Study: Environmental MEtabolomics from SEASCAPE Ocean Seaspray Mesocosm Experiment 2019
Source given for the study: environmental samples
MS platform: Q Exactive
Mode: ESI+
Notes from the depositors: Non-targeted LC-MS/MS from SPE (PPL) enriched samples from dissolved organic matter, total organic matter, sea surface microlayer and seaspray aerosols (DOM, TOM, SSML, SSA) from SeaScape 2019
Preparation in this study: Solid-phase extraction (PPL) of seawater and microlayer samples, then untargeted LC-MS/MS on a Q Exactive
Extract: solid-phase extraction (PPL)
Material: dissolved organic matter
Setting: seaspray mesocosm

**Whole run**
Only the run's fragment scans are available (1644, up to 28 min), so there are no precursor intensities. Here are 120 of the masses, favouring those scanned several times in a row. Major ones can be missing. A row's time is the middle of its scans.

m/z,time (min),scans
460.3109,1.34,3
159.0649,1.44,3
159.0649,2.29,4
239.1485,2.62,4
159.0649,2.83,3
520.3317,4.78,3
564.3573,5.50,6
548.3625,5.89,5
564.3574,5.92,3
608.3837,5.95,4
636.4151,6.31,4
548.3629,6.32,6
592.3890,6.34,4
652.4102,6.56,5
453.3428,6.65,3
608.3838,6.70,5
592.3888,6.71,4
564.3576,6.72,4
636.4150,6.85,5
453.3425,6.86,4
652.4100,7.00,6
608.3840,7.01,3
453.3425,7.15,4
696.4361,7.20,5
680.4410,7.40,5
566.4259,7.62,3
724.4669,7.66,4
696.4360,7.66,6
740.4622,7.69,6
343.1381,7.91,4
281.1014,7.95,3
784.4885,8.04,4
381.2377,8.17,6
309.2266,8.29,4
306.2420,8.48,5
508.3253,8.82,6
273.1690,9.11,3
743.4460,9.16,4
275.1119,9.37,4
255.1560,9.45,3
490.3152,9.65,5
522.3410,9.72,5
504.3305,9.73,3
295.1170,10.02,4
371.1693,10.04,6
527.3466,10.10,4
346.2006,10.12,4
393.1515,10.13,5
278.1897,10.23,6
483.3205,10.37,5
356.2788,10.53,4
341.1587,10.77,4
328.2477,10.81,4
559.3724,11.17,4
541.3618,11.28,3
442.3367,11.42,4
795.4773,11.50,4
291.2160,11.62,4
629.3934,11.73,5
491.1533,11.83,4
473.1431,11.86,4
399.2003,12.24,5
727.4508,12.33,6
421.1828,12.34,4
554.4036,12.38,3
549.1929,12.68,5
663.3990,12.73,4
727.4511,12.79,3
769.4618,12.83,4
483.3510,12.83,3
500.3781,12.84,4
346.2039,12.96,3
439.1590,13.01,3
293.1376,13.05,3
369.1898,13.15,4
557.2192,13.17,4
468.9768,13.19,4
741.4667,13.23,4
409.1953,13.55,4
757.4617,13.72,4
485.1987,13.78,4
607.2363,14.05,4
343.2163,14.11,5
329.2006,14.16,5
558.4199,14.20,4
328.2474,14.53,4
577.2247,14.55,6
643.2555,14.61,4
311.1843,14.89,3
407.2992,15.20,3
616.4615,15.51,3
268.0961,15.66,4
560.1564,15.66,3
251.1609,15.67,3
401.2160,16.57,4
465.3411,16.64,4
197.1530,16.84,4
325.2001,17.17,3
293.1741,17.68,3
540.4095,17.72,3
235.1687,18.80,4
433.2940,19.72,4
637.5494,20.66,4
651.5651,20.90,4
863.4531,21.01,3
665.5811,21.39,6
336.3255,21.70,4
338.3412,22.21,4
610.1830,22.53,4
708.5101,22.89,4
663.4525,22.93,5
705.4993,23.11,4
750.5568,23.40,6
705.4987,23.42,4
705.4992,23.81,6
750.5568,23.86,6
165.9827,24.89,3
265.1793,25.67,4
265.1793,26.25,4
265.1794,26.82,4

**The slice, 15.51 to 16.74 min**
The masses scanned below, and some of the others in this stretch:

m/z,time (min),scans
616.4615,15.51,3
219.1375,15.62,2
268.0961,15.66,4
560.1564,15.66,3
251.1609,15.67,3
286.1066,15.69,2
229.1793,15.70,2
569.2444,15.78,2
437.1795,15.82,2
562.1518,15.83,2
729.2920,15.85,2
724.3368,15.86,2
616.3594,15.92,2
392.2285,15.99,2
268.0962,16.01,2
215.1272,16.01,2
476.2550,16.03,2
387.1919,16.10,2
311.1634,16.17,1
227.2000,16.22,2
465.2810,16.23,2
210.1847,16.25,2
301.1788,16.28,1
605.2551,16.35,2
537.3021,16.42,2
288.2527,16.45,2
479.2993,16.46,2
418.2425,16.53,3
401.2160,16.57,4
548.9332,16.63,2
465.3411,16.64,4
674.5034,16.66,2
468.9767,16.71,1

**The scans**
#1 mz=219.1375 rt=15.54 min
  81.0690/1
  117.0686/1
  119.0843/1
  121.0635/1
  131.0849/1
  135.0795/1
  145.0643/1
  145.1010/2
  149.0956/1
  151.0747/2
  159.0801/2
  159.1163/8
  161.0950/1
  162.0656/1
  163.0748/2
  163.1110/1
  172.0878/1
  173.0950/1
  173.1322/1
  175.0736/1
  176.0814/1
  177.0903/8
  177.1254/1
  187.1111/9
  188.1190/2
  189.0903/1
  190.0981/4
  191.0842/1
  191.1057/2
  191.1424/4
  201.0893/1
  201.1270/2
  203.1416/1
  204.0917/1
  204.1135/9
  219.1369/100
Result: The ion is C14H19O2+. Confidence 1.00.
Fragment ions:
m/z 81.0690 C6H9+
m/z 117.0686 C9H9+
m/z 119.0843 C9H11+
m/z 131.0849 C10H11+ (loss of C4H8O2)
m/z 135.0795 C9H11O+ (loss of C5H8O)
m/z 145.0643 C10H9O+ (loss of C4H10O)
m/z 145.1010 C11H13+ (loss of C3H6O2)
m/z 149.0956 C10H13O+ (loss of C4H6O)
m/z 151.0747 C9H11O2+ (loss of C5H8)
m/z 159.0801 C11H11O+ (loss of C3H8O)
m/z 159.1163 C12H15+ (loss of C2H4O2)
m/z 161.0950 C11H13O+ (loss of C3H6O)
m/z 163.0748 C10H11O2+ (loss of C4H8)
m/z 163.1110 C11H15O+ (loss of C3H4O)
m/z 172.0878 C12H12O+•
m/z 173.0950 C12H13O+ (loss of C2H6O)
m/z 173.1322 C13H17+ (loss of CH2O2)
m/z 177.0903 C11H13O2+ (loss of C3H6)
m/z 187.1111 C13H15O+ (loss of CH4O)
m/z 188.1190 C13H16O+•
m/z 189.0903 C12H13O2+ (loss of C2H6)
m/z 190.0981 C12H14O2+•
m/z 191.1057 C12H15O2+ (loss of C2H4)
m/z 191.1424 C13H19O+ (loss of CO)
m/z 201.1270 C14H17O+ (loss of H2O)
m/z 204.1135 C13H16O2+•
m/z 219.1369 C14H19O2+ precursor

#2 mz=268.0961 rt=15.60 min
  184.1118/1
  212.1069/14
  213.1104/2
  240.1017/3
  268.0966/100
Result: The ion is C16H14NO3+. Confidence 0.99.
Fragment ions:
m/z 184.1118 C13H14N+ (loss of C3O3)
m/z 212.1069 C14H14NO+ (loss of C2O2)
m/z 240.1017 C15H14NO2+ (loss of CO)
m/z 268.0966 C16H14NO3+ precursor

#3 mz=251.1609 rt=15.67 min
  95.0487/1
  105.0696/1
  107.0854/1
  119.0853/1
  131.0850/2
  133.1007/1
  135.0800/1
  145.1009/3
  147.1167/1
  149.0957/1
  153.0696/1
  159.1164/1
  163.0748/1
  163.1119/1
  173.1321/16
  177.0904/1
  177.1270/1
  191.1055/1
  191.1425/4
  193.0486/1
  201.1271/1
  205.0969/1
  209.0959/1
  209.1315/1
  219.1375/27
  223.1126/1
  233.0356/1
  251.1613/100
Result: Not annotated.

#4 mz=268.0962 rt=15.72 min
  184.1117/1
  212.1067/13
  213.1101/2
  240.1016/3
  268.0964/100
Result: The ion is C16H14NO3+. Confidence 0.99. Class: Coumarins and derivatives.
Fragment ions:
m/z 184.1117 C13H14N+ (loss of C3O3)
m/z 212.1067 C14H14NO+ (loss of C2O2)
m/z 240.1016 C15H14NO2+ (loss of CO)
m/z 268.0964 C16H14NO3+ precursor

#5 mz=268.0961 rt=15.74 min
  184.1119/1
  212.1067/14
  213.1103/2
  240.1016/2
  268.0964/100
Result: The ion is C16H14NO3+. Confidence 0.99. Class: Coumarins and derivatives.
Fragment ions:
m/z 184.1119 C13H14N+ (loss of C3O3)
m/z 212.1067 C14H14NO+ (loss of C2O2)
m/z 240.1016 C15H14NO2+ (loss of CO)
m/z 268.0964 C16H14NO3+ precursor

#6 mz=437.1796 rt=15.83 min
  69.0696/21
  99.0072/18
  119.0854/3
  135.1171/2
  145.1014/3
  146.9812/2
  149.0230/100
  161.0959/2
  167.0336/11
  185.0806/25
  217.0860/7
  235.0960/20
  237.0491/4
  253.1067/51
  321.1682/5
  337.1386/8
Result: The ion is C22H29O9+. Confidence 0.94.
Fragment ions:
m/z 69.0696 C5H9+
m/z 99.0072 C4H3O3+
m/z 149.0230 C8H5O3+
m/z 167.0336 C8H7O4+
m/z 185.0806 C9H13O4+
m/z 217.0860 C13H13O3+
m/z 235.0960 C13H15O4+
m/z 253.1067 C13H17O5+
m/z 321.1682 C18H25O5+
Structure candidates for C22H28O9 [M+H]+, most likely first:
CC(C)(CO)COC(=O)c1ccc(C(=O)OCC(C)(C)COC(=O)C=CC(=O)O)cc1 (in silico), p=0.13
not listed, p=0.87

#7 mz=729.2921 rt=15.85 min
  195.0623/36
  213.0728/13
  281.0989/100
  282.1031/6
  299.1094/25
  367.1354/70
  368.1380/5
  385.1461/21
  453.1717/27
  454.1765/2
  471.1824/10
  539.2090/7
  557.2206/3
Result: Likely formula C32H50O17 ([M+Na]+, ion C32H50NaO17+). Confidence 1.00.
Fragment ions:
m/z 195.0623 C8H12NaO4+
m/z 213.0728 C8H14NaO5+
m/z 281.0989 C12H18NaO6+
m/z 299.1094 C12H20NaO7+
m/z 367.1354 C16H24NaO8+
m/z 385.1461 C16H26NaO9+
m/z 453.1717 C20H30NaO10+
m/z 471.1824 C20H32NaO11+
m/z 539.2090 C24H36NaO12+
Structure candidates for C32H50O17 [M+Na]+, most likely first:
CC(O)CC(=O)OC(C)CC(=O)OC(C)CC(=O)OC(C)CC(=O)OC(C)CC(=O)OC(C)CC(=O)OC(C)CC(=O)OC(C)CC(=O)O (in silico), p=0.23
not listed, p=0.77

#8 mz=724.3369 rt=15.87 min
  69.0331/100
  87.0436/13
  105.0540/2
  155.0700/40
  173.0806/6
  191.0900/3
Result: Comes out with scan 7, and the two masses fit one molecule, C32H50O17, as [M+Na]+ there and [M+NH4]+ here. The ion is then C32H54NO17+.
Fragment ions:
m/z 69.0331 C4H5O+
m/z 87.0436 C4H7O2+
m/z 155.0700 C8H11O3+
m/z 173.0806 C8H13O4+
Structure candidates for C32H50O17 [M+NH4]+, most likely first:
CC(O)CC(=O)OC(C)CC(=O)OC(C)CC(=O)OC(C)CC(=O)OC(C)CC(=O)OC(C)CC(=O)OC(C)CC(=O)OC(C)CC(=O)O (in silico), p=0.23
not listed, p=0.77

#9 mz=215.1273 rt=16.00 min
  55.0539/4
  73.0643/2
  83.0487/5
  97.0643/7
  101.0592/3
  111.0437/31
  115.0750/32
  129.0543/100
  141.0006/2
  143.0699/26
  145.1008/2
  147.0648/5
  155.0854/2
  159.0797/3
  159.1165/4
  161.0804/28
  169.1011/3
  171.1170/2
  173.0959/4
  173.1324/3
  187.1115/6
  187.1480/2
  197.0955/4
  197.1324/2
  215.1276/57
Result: The ion is C11H19O4+. Confidence 0.99.
Fragment ions:
m/z 55.0539 C4H7+
m/z 83.0487 C5H7O+
m/z 97.0643 C6H9O+
m/z 111.0437 C6H7O2+
m/z 115.0750 C6H11O2+
m/z 129.0543 C6H9O3+ (loss of C5H10O)
m/z 143.0699 C7H11O3+ (loss of C4H8O)
m/z 147.0648 C6H11O4+ (loss of C5H8)
m/z 161.0804 C7H13O4+ (loss of C4H6)
m/z 215.1276 C11H19O4+ precursor

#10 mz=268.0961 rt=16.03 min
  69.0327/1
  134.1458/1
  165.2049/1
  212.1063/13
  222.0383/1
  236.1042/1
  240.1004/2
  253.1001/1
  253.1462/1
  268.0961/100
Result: The ion is C16H14NO3+. Confidence 0.94.
Fragment ions:
m/z 69.0327 C4H5O+
m/z 212.1063 C14H14NO+ (loss of C2O2)
m/z 240.1004 C15H14NO2+ (loss of CO)
m/z 268.0961 C16H14NO3+ precursor

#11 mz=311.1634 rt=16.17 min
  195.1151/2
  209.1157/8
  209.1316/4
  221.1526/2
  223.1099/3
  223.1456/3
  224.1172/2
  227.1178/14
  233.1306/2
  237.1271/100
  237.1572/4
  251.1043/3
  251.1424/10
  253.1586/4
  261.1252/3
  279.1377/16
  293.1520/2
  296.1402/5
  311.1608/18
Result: The ion is C20H23O3+. Confidence 1.00.
Fragment ions:
m/z 209.1157 C12H17O3+
m/z 209.1316 C16H17+
m/z 237.1271 C17H17O+ (loss of C3H6O2)
m/z 251.1424 C18H19O+ (loss of C2H4O2)
m/z 253.1586 C18H21O+ (loss of C2H2O2)
m/z 279.1377 C19H19O2+ (loss of CH4O)
m/z 311.1608 C20H23O3+ precursor

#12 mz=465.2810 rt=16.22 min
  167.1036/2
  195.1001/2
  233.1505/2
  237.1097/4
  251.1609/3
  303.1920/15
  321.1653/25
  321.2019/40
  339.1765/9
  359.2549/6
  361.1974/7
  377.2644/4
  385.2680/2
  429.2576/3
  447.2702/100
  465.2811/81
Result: Likely formula C24H42O7 ([M+Na]+, ion C24H42NaO7+). Confidence 0.98.
Fragment ions:
m/z 237.1097 C11H18NaO4+
m/z 303.1920 C17H28NaO3+
m/z 321.2019 C17H30NaO4+
m/z 339.1765 C16H28NaO6+
m/z 359.2549 C21H36NaO3+
m/z 361.1974 C19H30NaO5+
m/z 447.2702 C24H40NaO6+ (loss of H2O)
m/z 465.2811 C24H42NaO7+ precursor

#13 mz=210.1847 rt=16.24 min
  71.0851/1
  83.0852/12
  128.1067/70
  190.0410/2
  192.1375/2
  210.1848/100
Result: The ion is C13H24NO+. Confidence 1.00.
Fragment ions:
m/z 83.0852 C6H11+
m/z 128.1067 C7H14NO+ (loss of C6H10)
m/z 210.1848 C13H24NO+ precursor

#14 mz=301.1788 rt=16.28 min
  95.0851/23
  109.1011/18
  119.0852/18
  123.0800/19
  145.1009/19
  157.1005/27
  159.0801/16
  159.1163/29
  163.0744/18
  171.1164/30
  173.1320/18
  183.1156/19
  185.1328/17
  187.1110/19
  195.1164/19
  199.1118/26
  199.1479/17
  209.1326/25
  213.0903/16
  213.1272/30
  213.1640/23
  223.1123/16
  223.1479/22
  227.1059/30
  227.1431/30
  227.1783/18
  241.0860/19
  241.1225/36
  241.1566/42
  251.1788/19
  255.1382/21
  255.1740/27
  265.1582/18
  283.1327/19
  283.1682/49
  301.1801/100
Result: The ion is C19H25O3+. Confidence 1.00.
Fragment ions:
m/z 95.0851 C7H11+
m/z 109.1011 C8H13+
m/z 119.0852 C9H11+
m/z 123.0800 C8H11O+
m/z 145.1009 C11H13+
m/z 157.1005 C12H13+
m/z 159.0801 C11H11O+
m/z 159.1163 C12H15+
m/z 163.0744 C10H11O2+
m/z 171.1164 C13H15+
m/z 173.1320 C13H17+
m/z 183.1156 C14H15+
m/z 185.1328 C14H17+
m/z 187.1110 C13H15O+
m/z 195.1164 C15H15+
m/z 199.1118 C14H15O+
m/z 199.1479 C15H19+
m/z 209.1326 C16H17+ (loss of C3H8O3)
m/z 213.0903 C14H13O2+ (loss of C5H12O)
m/z 213.1272 C15H17O+ (loss of C4H8O2)
m/z 213.1640 C16H21+ (loss of C3H4O3)
m/z 223.1479 C17H19+ (loss of C2H6O3)
m/z 227.1059 C15H15O2+ (loss of C4H10O)
m/z 227.1431 C16H19O+ (loss of C3H6O2)
m/z 227.1783 C17H23+ (loss of C2H2O3)
m/z 241.1225 C16H17O2+ (loss of C3H8O)
m/z 255.1382 C17H19O2+ (loss of C2H6O)
m/z 255.1740 C18H23O+ (loss of CH2O2)
m/z 265.1582 C19H21O+ (loss of 2 H2O)
m/z 283.1682 C19H23O2+ (loss of H2O)
m/z 301.1801 C19H25O3+ precursor

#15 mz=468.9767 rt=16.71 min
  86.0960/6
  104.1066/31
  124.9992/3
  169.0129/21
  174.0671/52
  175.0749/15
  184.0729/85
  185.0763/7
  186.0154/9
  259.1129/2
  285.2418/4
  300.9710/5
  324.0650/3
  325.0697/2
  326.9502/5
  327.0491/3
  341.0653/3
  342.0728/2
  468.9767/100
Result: By mass alone: 104.1066 C5H14NO+, 86.0960 C5H12N+.

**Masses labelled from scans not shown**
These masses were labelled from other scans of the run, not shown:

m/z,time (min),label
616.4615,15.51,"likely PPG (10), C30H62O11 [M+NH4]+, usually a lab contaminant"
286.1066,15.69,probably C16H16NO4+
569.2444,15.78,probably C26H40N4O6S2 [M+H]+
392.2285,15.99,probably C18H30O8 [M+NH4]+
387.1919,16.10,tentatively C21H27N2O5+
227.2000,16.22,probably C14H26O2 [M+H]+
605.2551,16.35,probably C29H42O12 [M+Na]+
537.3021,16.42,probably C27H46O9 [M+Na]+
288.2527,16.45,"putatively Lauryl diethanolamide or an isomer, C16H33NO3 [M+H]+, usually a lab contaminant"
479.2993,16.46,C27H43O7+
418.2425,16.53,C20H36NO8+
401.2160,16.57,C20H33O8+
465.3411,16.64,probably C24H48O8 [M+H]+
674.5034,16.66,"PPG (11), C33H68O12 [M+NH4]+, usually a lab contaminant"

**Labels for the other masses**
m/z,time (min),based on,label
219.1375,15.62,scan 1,C14H19O2+
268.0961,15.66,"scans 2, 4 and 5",C16H14NO3+
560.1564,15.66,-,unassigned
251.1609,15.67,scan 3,unassigned
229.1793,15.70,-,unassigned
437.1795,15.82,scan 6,C22H29O9+
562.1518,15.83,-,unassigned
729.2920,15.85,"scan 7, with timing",probably [M+Na]+ of the molecule that gives 724.3368 (C32H50O17)
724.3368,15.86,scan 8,probably C32H50O17 [M+NH4]+
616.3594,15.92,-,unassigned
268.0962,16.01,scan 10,C16H14NO3+
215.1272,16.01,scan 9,C11H19O4+
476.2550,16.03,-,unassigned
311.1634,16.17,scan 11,C20H23O3+
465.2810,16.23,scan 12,probably C24H42O7 [M+Na]+
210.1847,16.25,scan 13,C13H24NO+
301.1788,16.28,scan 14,C19H25O3+
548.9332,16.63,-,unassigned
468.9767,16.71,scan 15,unassigned

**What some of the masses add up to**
- At 15.86 min, 2 masses probably come from one molecule, C32H50O17: 724.3368 [M+NH4]+ and 729.2920 [M+Na]+.